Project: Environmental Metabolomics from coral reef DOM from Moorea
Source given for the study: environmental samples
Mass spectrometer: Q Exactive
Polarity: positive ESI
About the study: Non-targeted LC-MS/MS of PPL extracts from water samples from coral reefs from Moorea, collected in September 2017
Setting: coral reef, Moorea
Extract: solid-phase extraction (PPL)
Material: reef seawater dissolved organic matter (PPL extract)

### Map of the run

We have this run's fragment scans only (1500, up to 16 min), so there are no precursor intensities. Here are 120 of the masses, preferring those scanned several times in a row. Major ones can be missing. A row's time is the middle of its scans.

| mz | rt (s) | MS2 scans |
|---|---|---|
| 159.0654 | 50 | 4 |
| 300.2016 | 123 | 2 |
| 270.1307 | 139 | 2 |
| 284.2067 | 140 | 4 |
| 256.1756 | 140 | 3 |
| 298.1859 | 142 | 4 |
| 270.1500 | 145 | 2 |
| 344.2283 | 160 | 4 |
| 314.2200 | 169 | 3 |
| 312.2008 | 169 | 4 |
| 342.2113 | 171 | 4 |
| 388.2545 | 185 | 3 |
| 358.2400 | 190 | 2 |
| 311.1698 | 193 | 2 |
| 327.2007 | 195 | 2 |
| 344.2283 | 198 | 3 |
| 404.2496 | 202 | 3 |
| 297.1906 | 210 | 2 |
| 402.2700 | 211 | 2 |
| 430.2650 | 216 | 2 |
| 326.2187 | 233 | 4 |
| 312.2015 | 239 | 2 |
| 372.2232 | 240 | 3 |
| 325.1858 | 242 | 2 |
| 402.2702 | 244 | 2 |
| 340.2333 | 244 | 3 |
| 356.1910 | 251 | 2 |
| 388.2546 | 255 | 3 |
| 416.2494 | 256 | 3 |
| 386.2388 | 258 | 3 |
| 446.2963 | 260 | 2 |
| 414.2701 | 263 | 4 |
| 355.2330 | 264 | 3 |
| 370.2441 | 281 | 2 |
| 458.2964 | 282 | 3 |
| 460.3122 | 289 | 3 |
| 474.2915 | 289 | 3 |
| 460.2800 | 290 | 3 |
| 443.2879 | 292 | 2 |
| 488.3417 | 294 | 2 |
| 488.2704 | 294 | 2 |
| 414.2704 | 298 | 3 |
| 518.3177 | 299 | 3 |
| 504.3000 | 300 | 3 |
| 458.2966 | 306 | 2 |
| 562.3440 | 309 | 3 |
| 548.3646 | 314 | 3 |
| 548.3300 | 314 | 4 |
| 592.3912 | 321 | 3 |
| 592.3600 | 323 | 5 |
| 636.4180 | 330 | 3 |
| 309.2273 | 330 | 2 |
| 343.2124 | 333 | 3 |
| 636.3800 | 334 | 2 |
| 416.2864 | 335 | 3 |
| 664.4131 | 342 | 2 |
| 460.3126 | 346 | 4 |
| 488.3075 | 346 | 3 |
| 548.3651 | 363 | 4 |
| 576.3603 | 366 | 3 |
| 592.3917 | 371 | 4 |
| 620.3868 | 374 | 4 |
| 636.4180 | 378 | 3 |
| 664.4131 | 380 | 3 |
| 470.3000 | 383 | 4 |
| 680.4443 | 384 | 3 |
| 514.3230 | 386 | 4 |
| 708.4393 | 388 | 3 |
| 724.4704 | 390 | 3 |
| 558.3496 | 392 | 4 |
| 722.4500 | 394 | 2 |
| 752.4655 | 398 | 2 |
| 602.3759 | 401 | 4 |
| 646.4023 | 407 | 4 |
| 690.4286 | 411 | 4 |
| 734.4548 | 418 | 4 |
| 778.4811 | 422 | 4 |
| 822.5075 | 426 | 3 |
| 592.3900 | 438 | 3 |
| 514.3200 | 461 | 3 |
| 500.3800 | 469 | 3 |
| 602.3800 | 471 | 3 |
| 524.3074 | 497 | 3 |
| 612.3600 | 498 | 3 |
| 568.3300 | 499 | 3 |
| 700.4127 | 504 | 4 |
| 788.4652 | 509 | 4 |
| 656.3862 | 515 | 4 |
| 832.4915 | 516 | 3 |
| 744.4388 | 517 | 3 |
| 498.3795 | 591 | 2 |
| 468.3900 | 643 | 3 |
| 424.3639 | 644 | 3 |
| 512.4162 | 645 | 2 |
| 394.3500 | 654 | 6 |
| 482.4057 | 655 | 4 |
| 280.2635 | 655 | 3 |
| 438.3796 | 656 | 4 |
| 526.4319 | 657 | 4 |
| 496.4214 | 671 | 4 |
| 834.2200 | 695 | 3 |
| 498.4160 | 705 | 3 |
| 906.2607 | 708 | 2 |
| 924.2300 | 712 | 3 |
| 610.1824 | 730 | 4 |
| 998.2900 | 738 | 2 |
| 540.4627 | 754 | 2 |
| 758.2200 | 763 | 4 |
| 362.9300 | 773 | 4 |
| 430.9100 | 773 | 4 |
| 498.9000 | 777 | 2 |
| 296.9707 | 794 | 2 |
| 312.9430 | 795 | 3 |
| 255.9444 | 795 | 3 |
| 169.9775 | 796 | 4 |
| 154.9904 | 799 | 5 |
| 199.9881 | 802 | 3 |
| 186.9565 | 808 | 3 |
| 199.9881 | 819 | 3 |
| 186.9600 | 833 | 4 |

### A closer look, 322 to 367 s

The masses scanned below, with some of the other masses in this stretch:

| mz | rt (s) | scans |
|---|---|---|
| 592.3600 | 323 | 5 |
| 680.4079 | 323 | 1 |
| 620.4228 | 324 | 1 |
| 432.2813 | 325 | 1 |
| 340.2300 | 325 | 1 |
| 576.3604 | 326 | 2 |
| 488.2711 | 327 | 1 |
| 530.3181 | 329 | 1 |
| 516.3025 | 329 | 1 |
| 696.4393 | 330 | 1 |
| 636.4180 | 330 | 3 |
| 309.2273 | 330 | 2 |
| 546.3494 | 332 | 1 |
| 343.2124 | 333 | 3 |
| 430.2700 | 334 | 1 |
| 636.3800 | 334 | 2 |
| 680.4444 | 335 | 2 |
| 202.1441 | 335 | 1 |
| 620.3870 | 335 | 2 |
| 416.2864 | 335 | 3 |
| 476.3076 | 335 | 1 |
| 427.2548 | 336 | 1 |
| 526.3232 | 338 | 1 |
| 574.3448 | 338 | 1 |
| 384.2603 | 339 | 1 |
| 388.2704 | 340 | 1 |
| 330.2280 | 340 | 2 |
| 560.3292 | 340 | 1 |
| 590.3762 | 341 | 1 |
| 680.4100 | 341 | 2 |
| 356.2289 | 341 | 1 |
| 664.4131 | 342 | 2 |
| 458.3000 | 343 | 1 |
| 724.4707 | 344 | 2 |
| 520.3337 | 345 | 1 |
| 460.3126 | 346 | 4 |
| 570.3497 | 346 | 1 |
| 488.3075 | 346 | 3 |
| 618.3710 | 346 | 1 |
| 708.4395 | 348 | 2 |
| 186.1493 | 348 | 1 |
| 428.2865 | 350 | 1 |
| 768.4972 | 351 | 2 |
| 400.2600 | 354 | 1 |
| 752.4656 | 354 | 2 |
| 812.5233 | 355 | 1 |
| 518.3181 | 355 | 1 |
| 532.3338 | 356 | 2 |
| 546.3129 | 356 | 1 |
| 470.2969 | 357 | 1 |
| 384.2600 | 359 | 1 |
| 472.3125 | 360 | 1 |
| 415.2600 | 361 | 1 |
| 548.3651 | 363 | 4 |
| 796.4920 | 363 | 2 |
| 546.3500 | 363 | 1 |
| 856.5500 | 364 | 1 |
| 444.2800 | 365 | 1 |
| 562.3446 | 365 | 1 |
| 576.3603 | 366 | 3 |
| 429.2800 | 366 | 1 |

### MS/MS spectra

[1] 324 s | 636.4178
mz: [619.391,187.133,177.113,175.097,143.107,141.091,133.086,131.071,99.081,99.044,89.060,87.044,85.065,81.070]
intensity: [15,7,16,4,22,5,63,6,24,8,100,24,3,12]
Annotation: C28H62NO14+; most likely C28H58O14 as [M+NH4]+. No structure assigned.
Assigned peaks:
619.391 C28H59O14+ (NH3 lost)
187.133 C10H19O3+
143.107 C8H15O2+
141.091 C8H13O2+
131.071 C6H11O3+
99.081 C6H11O+
99.044 C5H7O2+
89.060 C4H9O2+
87.044 C4H7O2+
81.070 C6H9+

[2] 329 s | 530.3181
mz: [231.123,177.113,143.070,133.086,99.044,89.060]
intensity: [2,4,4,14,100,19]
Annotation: Tentatively C=CC(=O)OCCOCCOCCOCCOCCOCCOCCOCCOCCOCCO (C23H44O12, [M+NH4]+). Class: Carboxylic acids and derivatives.
Assigned peaks:
99.044 C5H7O2+
89.060 C4H9O2+
Ranked candidates for C23H44O12 [M+NH4]+:
C=CC(=O)OCCOCCOCCOCCOCCOCCOCCOCCOCCOCCO 64%
something else 36%

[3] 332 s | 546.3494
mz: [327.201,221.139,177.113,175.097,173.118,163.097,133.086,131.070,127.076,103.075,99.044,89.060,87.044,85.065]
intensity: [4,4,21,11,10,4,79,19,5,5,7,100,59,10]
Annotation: C24H52NO12+; most likely C24H48O12 as [M+NH4]+. No structure assigned. Class: Organooxygen compounds.
Assigned peaks:
175.097 C8H15O4+
173.118 C9H17O3+
131.070 C6H11O3+
127.076 C7H11O2+
103.075 C5H11O2+
99.044 C5H7O2+
89.060 C4H9O2+
87.044 C4H7O2+
85.065 C5H9O+
Ranked candidates:
C=COCCOCCOCCOCCOCCOCCOCCOCCOCCOCCOCCO as [M+NH4]+ 17%
C1COCCOCCOCCOCCOCCOCCOCCOCCOCCOCCOCCO1 as [M+NH4]+ 7%
NCCOCCOCCOCCOCCOCCOCCOCCOCCOCCOCCOCCO as [M+H]+ 5%
C=CCOCC(O)COCCOCCOCCOCCOCCOCCOCCOCCOCCO as [M+NH4]+ (in silico) 3%
something else 68%

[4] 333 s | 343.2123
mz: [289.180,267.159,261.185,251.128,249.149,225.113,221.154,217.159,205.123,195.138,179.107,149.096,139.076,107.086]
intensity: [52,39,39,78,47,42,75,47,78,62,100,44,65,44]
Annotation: C18H31O6+; most likely C18H30O6 as [M+H]+. No structure assigned.
Assigned peaks:
289.180 C18H25O3+ (3 H2O lost)
267.159 C15H23O4+ (C3H8O2 lost)
261.185 C17H25O2+
249.149 C15H21O3+
225.113 C12H17O4+
221.154 C14H21O2+
217.159 C15H21O+
195.138 C12H19O2+
179.107 C11H15O2+
149.096 C10H13O+
139.076 C8H11O2+
107.086 C8H11+

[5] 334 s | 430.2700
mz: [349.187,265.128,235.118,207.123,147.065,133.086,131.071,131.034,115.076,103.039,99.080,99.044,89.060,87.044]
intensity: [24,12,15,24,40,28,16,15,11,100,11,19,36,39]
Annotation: Low-mass fragments fit 147.065 C6H11O4+, 131.071 C6H11O3+, 131.034 C5H7O4+, 115.076 C6H11O2+, 103.039 C4H7O3+, 99.080 C6H11O+, 99.044 C5H7O2+, 89.060 C4H9O2+, 87.044 C4H7O2+. No confident formula. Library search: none.

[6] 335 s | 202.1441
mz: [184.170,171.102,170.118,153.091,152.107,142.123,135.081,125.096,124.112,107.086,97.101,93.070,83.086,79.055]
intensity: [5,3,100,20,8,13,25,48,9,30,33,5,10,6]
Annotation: C10H20NO3+; most likely C10H19NO3 as [M+H]+. No structure assigned. Class: Fatty Acyls.
Assigned peaks:
170.118 C9H16NO2+ (CH4O lost)
153.091 C9H13O2+
152.107 C9H14NO+
142.123 C8H16NO+ (C2H4O2 lost)
135.081 C9H11O+
125.096 C8H13O+ (C2H7NO2 lost)
124.112 C8H14N+ (C2H6O3 lost)
107.086 C8H11+
97.101 C7H13+
93.070 C7H9+
83.086 C6H11+
79.055 C6H7+
Ranked candidates for C10H19NO3 [M+H]+:
methyl 9-amino-9-oxononanoate, COC(=O)CCCCCCCC(N)=O 42%
10-amino-10-oxodecanoic acid, NC(=O)CCCCCCCCC(=O)O 3%
8-amino-3,6-dimethyl-8-oxooctanoic acid, CC(CCC(C)CC(=O)O)CC(N)=O 3%
something else 52%

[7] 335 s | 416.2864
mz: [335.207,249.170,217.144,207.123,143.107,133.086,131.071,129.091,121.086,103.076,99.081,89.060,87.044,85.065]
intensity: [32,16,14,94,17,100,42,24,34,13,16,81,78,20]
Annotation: C18H42NO9+; most likely C18H38O9 as [M+NH4]+. No structure assigned.
Assigned peaks:
335.207 C16H31O7+
217.144 C11H21O4+
207.123 C9H19O5+
143.107 C8H15O2+
131.071 C6H11O3+
129.091 C7H13O2+
121.086 C5H13O3+
103.076 C5H11O2+
99.081 C6H11O+
89.060 C4H9O2+
87.044 C4H7O2+
85.065 C5H9O+

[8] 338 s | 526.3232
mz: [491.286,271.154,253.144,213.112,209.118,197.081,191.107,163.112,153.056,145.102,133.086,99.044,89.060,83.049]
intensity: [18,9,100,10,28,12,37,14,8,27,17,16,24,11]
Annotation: C24H48NO11+; most likely C24H44O11 as [M+NH4]+. No structure assigned.
Assigned peaks:
491.286 C24H43O10+ (H2O + NH3 lost)
271.154 C14H23O5+
253.144 C14H21O4+
213.112 C11H17O4+
209.118 C12H17O3+
197.081 C10H13O4+
191.107 C12H15O2+
163.112 C11H15O+
153.056 C8H9O3+
145.102 C11H13+
99.044 C5H7O2+
89.060 C4H9O2+
83.049 C5H7O+

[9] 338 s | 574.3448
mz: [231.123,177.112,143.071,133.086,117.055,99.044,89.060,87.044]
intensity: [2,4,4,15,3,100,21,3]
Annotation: [M+NH4]+ of C25H48O13, probably C=CC(=O)OCCOCCOCCOCCOCCOCCOCCOCCOCCOCCOCCO. Class: Carboxylic acids and derivatives.
Assigned peaks:
99.044 C5H7O2+ (piece *CCOC(=O)C=C)
89.060 C4H9O2+
Ranked candidates for C25H48O13 [M+NH4]+:
C=CC(=O)OCCOCCOCCOCCOCCOCCOCCOCCOCCOCCOCCO 74%
something else 26%

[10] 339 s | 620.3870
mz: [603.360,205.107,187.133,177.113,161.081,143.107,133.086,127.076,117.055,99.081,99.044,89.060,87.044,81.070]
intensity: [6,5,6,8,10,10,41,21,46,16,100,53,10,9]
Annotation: C27H58NO14+; most likely C27H54O14 as [M+NH4]+. No structure assigned.
Assigned peaks:
603.360 C27H55O14+ (NH3 lost)
205.107 C9H17O5+
187.133 C10H19O3+
161.081 C7H13O4+
143.107 C8H15O2+
127.076 C7H11O2+
117.055 C5H9O3+
99.081 C6H11O+
99.044 C5H7O2+
89.060 C4H9O2+
87.044 C4H7O2+
81.070 C6H9+

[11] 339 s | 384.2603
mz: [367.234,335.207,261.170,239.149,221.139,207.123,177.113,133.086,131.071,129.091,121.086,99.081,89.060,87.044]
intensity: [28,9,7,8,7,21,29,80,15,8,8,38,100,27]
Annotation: C17H38NO8+; most likely C17H34O8 as [M+NH4]+. No structure assigned.
Assigned peaks:
367.234 C17H35O8+ (NH3 lost)
335.207 C16H31O7+
239.149 C10H23O6+
221.139 C10H21O5+
207.123 C9H19O5+
131.071 C6H11O3+
129.091 C7H13O2+
121.086 C5H13O3+
99.081 C6H11O+
89.060 C4H9O2+
87.044 C4H7O2+

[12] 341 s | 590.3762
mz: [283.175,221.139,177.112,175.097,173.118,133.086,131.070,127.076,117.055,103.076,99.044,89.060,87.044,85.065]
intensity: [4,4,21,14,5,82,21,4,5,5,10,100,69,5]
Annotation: C26H56NO13+; most likely C26H52O13 as [M+NH4]+. No structure assigned.
Assigned peaks:
283.175 C12H27O7+
175.097 C8H15O4+
173.118 C9H17O3+
131.070 C6H11O3+
117.055 C5H9O3+
103.076 C5H11O2+
99.044 C5H7O2+
89.060 C4H9O2+
87.044 C4H7O2+
85.065 C5H9O+

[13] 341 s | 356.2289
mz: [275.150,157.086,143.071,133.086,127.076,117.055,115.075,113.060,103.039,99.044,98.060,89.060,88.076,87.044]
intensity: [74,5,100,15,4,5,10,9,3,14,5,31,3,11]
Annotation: Best ion formula, uncertain: C15H34NO8+. Another ion of the same compound would help confirm this.
Assigned peaks:
275.150 C13H23O6+
157.086 C8H13O3+
143.071 C7H11O3+
117.055 C5H9O3+
115.075 C6H11O2+
113.060 C6H9O2+
99.044 C5H7O2+
98.060 C5H8NO+
89.060 C4H9O2+
87.044 C4H7O2+

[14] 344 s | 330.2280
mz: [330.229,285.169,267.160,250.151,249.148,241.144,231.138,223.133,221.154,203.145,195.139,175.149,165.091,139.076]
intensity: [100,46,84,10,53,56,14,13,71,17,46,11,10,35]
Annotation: C17H32NO5+; most likely C17H28O5 as [M+NH4]+. No structure assigned.
Assigned peaks:
330.229 C17H32NO5+ (precursor)
285.169 C15H25O5+ (C2H7N lost)
267.160 C15H23O4+
249.148 C15H21O3+
241.144 C13H21O4+ (C4H11NO lost)
231.138 C15H19O2+
221.154 C14H21O2+
195.139 C12H19O2+
175.149 C13H19+
165.091 C10H13O2+
139.076 C8H11O2+

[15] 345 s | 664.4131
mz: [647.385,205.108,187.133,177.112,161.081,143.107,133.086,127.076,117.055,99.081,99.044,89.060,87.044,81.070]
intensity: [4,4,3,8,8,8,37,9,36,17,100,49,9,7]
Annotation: C29H62NO15+; most likely C29H58O15 as [M+NH4]+. No structure assigned.
Assigned peaks:
647.385 C29H59O15+ (NH3 lost)
161.081 C7H13O4+
143.107 C8H15O2+
127.076 C7H11O2+
117.055 C5H9O3+
99.081 C6H11O+
99.044 C5H7O2+
89.060 C4H9O2+
87.044 C4H7O2+
81.070 C6H9+

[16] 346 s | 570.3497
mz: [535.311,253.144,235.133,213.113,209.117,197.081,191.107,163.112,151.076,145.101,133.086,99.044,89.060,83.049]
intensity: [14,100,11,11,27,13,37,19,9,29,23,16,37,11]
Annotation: Candidate ion formulas, none certain: C26H52NO12+ 0.80. Top candidate: [M+NH4]+ of C26H48O12. Assuming C26H52NO12+: assigned ions: 535.311 C26H47O11+, 253.144 C14H21O4+, 235.133 C14H19O3+, 213.113 C11H17O4+, 209.117 C12H17O3+, 197.081 C10H13O4+, 191.107 C12H15O2+, 163.112 C11H15O+, 151.076 C9H11O2+, 145.101 C11H13+, 99.044 C5H7O2+, 89.060 C4H9O2+, 83.049 C5H7O+. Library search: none.

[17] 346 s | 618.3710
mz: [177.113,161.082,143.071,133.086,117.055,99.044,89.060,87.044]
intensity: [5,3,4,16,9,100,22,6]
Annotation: C27H56NO14+; most likely C27H52O14 as [M+NH4]+. No structure assigned. Class: Carboxylic acids and derivatives.
Assigned peaks:
143.071 C7H11O3+
117.055 C5H9O3+
99.044 C5H7O2+
89.060 C4H9O2+
87.044 C4H7O2+
Ranked candidates for C27H52O14 [M+NH4]+:
C=CC(=O)OCCOCCOCCOCCOCCOCCOCCOCCOCCOCCOCCOCCO 50%
something else 50%

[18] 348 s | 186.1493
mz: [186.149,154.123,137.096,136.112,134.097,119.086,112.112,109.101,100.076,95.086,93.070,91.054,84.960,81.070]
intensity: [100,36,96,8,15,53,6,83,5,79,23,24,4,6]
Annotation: Composition C10H20NO2+; not identified further.
Assigned peaks:
186.149 C10H20NO2+ (precursor)
154.123 C9H16NO+ (CH4O lost)
137.096 C9H13O+
136.112 C9H14N+
134.097 C9H12N+
119.086 C9H11+
112.112 C7H14N+ (C3H6O2 lost)
109.101 C8H13+ (C2H7NO2 lost)
100.076 C5H10NO+ (C5H10O lost)
95.086 C7H11+ (C3H9NO2 lost)
93.070 C7H9+
91.054 C7H7+
81.070 C6H9+

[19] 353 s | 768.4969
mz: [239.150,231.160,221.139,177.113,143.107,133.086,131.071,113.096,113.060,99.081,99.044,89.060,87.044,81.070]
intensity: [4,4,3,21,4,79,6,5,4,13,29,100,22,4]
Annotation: C34H74NO17+; most likely C34H70O17 as [M+NH4]+. No structure assigned. Class: Organooxygen compounds.
Assigned peaks:
143.107 C8H15O2+
131.071 C6H11O3+
113.096 C7H13O+
113.060 C6H9O2+
99.081 C6H11O+
99.044 C5H7O2+
89.060 C4H9O2+
87.044 C4H7O2+
81.070 C6H9+
Ranked candidates for C34H70O17 [M+NH4]+:
CCC(CO)(COCCOCCOCCOCCOCCOCCOCCO)COCCOCCOCCOCCOCCOCCOCCO (in silico) 7%
CCC(COCCOCCOCCOCCO)(COCCOCCOCCOCCOCCO)COCCOCCOCCOCCOCCO (in silico) 4%
something else 89%

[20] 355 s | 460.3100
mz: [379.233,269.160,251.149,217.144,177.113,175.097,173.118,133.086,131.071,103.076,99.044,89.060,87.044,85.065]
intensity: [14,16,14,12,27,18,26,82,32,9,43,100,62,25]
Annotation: C20H46NO10+; most likely C20H42O10 as [M+NH4]+. No structure assigned. Class: Organooxygen compounds.
Assigned peaks:
379.233 C18H35O8+
269.160 C11H25O7+
251.149 C11H23O6+
217.144 C11H21O4+
175.097 C8H15O4+
173.118 C9H17O3+
131.071 C6H11O3+
103.076 C5H11O2+
99.044 C5H7O2+
89.060 C4H9O2+
87.044 C4H7O2+
85.065 C5H9O+

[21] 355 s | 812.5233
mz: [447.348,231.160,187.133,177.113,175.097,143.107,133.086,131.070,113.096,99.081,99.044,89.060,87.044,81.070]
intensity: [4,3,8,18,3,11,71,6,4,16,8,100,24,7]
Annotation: C36H78NO18+; most likely C36H74O18 as [M+NH4]+. No structure assigned. Class: Organooxygen compounds.
Assigned peaks:
187.133 C10H19O3+
143.107 C8H15O2+
131.070 C6H11O3+
113.096 C7H13O+
99.081 C6H11O+
99.044 C5H7O2+
89.060 C4H9O2+
87.044 C4H7O2+
81.070 C6H9+

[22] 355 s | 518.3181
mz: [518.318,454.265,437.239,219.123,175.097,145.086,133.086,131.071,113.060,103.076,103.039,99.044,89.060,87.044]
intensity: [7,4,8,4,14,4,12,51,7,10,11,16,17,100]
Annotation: C22H48NO12+; most likely C22H44O12 as [M+NH4]+. No structure assigned. Class: Carboxylic acids and derivatives.
Assigned peaks:
518.318 C22H48NO12+ (precursor)
437.239 C20H37O10+
219.123 C10H19O5+
175.097 C8H15O4+
145.086 C7H13O3+
131.071 C6H11O3+
113.060 C6H9O2+
103.076 C5H11O2+
103.039 C4H7O3+
99.044 C5H7O2+
89.060 C4H9O2+
87.044 C4H7O2+
Ranked candidates for C22H44O12 [M+NH4]+:
CC(=O)OCCOCCOCCOCCOCCOCCOCCOCCOCCOCCO (in silico) 21%
COC(=O)CCOCCOCCOCCOCCOCCOCCOCCOCCOCCO 3%
something else 76%

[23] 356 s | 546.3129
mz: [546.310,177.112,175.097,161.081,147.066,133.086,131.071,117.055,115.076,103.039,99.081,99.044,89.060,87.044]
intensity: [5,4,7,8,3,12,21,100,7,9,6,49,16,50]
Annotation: C23H48NO13+; most likely C23H44O13 as [M+NH4]+. No structure assigned. Class: Carboxylic acids and derivatives.
Assigned peaks:
546.310 C23H48NO13+ (precursor)
175.097 C8H15O4+
161.081 C7H13O4+
131.071 C6H11O3+
117.055 C5H9O3+
115.076 C6H11O2+
103.039 C4H7O3+
99.081 C6H11O+
99.044 C5H7O2+
89.060 C4H9O2+
87.044 C4H7O2+
Ranked candidates for C23H44O13 [M+NH4]+:
COC(=O)CCOCCOCCOCCOCCOCCOCCOCCOCCOCCC(=O)O 18%
COC(=O)CCOCCOCCOCCOCCOCCOCCOCCOCCOCC(=O)OC 6%
something else 76%

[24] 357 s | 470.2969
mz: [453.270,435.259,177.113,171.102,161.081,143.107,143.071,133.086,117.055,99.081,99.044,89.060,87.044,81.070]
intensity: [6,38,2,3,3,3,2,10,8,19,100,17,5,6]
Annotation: C21H44NO10+; most likely C21H40O10 as [M+NH4]+. No structure assigned.
Assigned peaks:
453.270 C21H41O10+ (NH3 lost)
435.259 C21H39O9+ (H2O + NH3 lost)
117.055 C5H9O3+
99.081 C6H11O+
99.044 C5H7O2+
89.060 C4H9O2+
87.044 C4H7O2+
81.070 C6H9+

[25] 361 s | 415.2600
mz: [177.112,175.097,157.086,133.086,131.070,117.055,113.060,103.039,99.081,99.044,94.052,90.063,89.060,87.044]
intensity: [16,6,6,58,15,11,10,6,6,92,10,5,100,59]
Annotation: Low-mass fragments fit 157.086 C8H13O3+, 131.070 C6H11O3+, 113.060 C6H9O2+, 103.039 C4H7O3+, 99.081 C6H11O+, 99.044 C5H7O2+, 89.060 C4H9O2+, 87.044 C4H7O2+. No confident formula. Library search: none.

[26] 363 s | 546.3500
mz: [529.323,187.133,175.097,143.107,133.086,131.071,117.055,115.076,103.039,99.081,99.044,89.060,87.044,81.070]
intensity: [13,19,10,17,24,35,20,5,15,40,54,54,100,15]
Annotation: C24H52NO12+; most likely C24H48O12 as [M+NH4]+. No structure assigned.
Assigned peaks:
529.323 C24H49O12+ (NH3 lost)
187.133 C10H19O3+
175.097 C8H15O4+
143.107 C8H15O2+
131.071 C6H11O3+
117.055 C5H9O3+
115.076 C6H11O2+
103.039 C4H7O3+
99.081 C6H11O+
99.044 C5H7O2+
89.060 C4H9O2+
87.044 C4H7O2+
81.070 C6H9+

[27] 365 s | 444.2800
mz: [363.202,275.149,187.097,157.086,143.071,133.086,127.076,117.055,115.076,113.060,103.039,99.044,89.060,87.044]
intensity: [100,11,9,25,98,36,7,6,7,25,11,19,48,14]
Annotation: C19H42NO10+; most likely C19H38O10 as [M+NH4]+. No structure assigned. This scan alone may not settle the call.
Assigned peaks:
363.202 C17H31O8+
187.097 C9H15O4+
157.086 C8H13O3+
143.071 C7H11O3+
127.076 C7H11O2+
117.055 C5H9O3+
115.076 C6H11O2+
113.060 C6H9O2+
103.039 C4H7O3+
99.044 C5H7O2+
89.060 C4H9O2+
87.044 C4H7O2+

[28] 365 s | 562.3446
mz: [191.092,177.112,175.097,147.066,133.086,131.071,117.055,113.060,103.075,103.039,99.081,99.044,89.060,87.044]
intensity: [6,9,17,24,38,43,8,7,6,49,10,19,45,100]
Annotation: C24H52NO13+; most likely C24H48O13 as [M+NH4]+. No structure assigned.
Assigned peaks:
191.092 C8H15O5+
175.097 C8H15O4+
147.066 C6H11O4+
131.071 C6H11O3+
117.055 C5H9O3+
113.060 C6H9O2+
103.075 C5H11O2+
103.039 C4H7O3+
99.081 C6H11O+
99.044 C5H7O2+
89.060 C4H9O2+
87.044 C4H7O2+
Ranked candidates for C24H48O13 [M+NH4]+:
COC(=O)CCOCCOCCOCCOCCOCCOCCOCCOCCOCCOCCO 47%
something else 53%

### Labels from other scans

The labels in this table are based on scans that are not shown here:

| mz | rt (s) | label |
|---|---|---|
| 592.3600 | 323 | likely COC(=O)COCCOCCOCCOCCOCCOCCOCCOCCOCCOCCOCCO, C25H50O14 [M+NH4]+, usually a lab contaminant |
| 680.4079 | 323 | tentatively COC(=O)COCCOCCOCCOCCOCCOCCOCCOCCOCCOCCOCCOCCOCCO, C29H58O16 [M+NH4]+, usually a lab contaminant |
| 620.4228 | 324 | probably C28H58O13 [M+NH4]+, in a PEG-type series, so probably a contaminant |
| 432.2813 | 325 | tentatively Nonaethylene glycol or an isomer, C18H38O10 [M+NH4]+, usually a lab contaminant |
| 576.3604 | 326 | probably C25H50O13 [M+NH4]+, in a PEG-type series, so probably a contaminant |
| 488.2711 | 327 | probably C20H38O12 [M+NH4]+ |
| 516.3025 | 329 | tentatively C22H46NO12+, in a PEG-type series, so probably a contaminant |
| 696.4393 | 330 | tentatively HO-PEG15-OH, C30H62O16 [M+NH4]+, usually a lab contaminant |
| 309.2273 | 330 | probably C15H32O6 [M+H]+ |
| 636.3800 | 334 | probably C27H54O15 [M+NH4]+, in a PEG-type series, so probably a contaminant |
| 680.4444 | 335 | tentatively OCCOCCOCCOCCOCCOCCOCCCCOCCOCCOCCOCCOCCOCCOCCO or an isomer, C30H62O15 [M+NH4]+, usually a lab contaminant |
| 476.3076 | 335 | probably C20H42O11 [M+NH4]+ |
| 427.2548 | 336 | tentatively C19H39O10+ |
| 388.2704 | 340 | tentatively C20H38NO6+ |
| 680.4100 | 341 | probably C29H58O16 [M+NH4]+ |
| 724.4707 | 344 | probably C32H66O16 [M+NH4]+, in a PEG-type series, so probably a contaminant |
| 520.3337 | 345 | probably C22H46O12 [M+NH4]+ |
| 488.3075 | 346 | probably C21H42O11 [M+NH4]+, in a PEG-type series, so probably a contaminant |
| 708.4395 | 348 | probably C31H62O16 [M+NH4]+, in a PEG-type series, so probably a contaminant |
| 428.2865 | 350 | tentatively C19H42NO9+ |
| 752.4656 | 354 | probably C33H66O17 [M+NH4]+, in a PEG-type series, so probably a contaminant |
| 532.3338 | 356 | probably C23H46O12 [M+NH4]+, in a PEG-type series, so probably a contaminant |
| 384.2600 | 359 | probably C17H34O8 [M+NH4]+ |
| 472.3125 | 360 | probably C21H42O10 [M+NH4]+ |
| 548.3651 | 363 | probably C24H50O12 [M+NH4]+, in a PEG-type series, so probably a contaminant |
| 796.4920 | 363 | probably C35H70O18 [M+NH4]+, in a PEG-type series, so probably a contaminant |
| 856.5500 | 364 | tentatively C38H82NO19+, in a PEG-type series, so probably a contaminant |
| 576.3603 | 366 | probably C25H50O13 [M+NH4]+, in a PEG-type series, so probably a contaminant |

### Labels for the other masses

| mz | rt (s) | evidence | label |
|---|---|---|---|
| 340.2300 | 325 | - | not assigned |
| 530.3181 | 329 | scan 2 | tentatively C=CC(=O)OCCOCCOCCOCCOCCOCCOCCOCCOCCOCCO, C23H44O12 [M+NH4]+, usually a lab contaminant |
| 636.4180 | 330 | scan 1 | probably C28H58O14 [M+NH4]+, in a PEG-type series, so probably a contaminant |
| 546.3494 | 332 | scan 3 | probably C24H48O12 [M+NH4]+, in a PEG-type series, so probably a contaminant |
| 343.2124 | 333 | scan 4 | probably C18H30O6 [M+H]+ |
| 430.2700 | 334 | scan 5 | not assigned |
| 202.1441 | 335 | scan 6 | probably C10H19NO3 [M+H]+ |
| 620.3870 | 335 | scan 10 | probably C27H54O14 [M+NH4]+, in a PEG-type series, so probably a contaminant |
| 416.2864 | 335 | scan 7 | probably C18H38O9 [M+NH4]+ |
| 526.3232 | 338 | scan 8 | probably C24H44O11 [M+NH4]+ |
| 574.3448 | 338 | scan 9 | likely C=CC(=O)OCCOCCOCCOCCOCCOCCOCCOCCOCCOCCOCCO, C25H48O13 [M+NH4]+, usually a lab contaminant |
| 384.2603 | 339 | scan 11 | probably C17H34O8 [M+NH4]+ |
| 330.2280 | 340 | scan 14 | probably C17H28O5 [M+NH4]+ |
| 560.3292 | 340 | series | probably a PEG-type polymer or detergent, in a series with steps of C2H4O |
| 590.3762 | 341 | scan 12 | probably C26H52O13 [M+NH4]+, in a PEG-type series, so probably a contaminant |
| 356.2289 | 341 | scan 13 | tentatively C15H34NO8+ |
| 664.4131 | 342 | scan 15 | probably C29H58O15 [M+NH4]+, in a PEG-type series, so probably a contaminant |
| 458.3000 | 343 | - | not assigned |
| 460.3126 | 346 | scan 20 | probably C20H42O10 [M+NH4]+ |
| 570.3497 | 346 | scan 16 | not assigned |
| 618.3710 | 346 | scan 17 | probably C27H52O14 [M+NH4]+, in a PEG-type series, so probably a contaminant |
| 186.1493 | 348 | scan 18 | C10H20NO2+ |
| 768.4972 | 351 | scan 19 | probably C34H70O17 [M+NH4]+, in a PEG-type series, so probably a contaminant |
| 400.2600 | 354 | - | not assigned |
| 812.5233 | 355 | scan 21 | probably C36H74O18 [M+NH4]+, in a PEG-type series, so probably a contaminant |
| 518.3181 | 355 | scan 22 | probably C22H44O12 [M+NH4]+ |
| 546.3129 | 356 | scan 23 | probably C23H44O13 [M+NH4]+ |
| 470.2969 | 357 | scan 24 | probably C21H40O10 [M+NH4]+, in a PEG-type series, so probably a contaminant |
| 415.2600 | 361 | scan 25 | not assigned |
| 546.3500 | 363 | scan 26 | probably C24H48O12 [M+NH4]+, in a PEG-type series, so probably a contaminant |
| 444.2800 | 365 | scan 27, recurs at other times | probably C19H38O10 [M+NH4]+ (perhaps background, or a peak's tail) |
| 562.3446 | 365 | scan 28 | probably C24H48O13 [M+NH4]+ |
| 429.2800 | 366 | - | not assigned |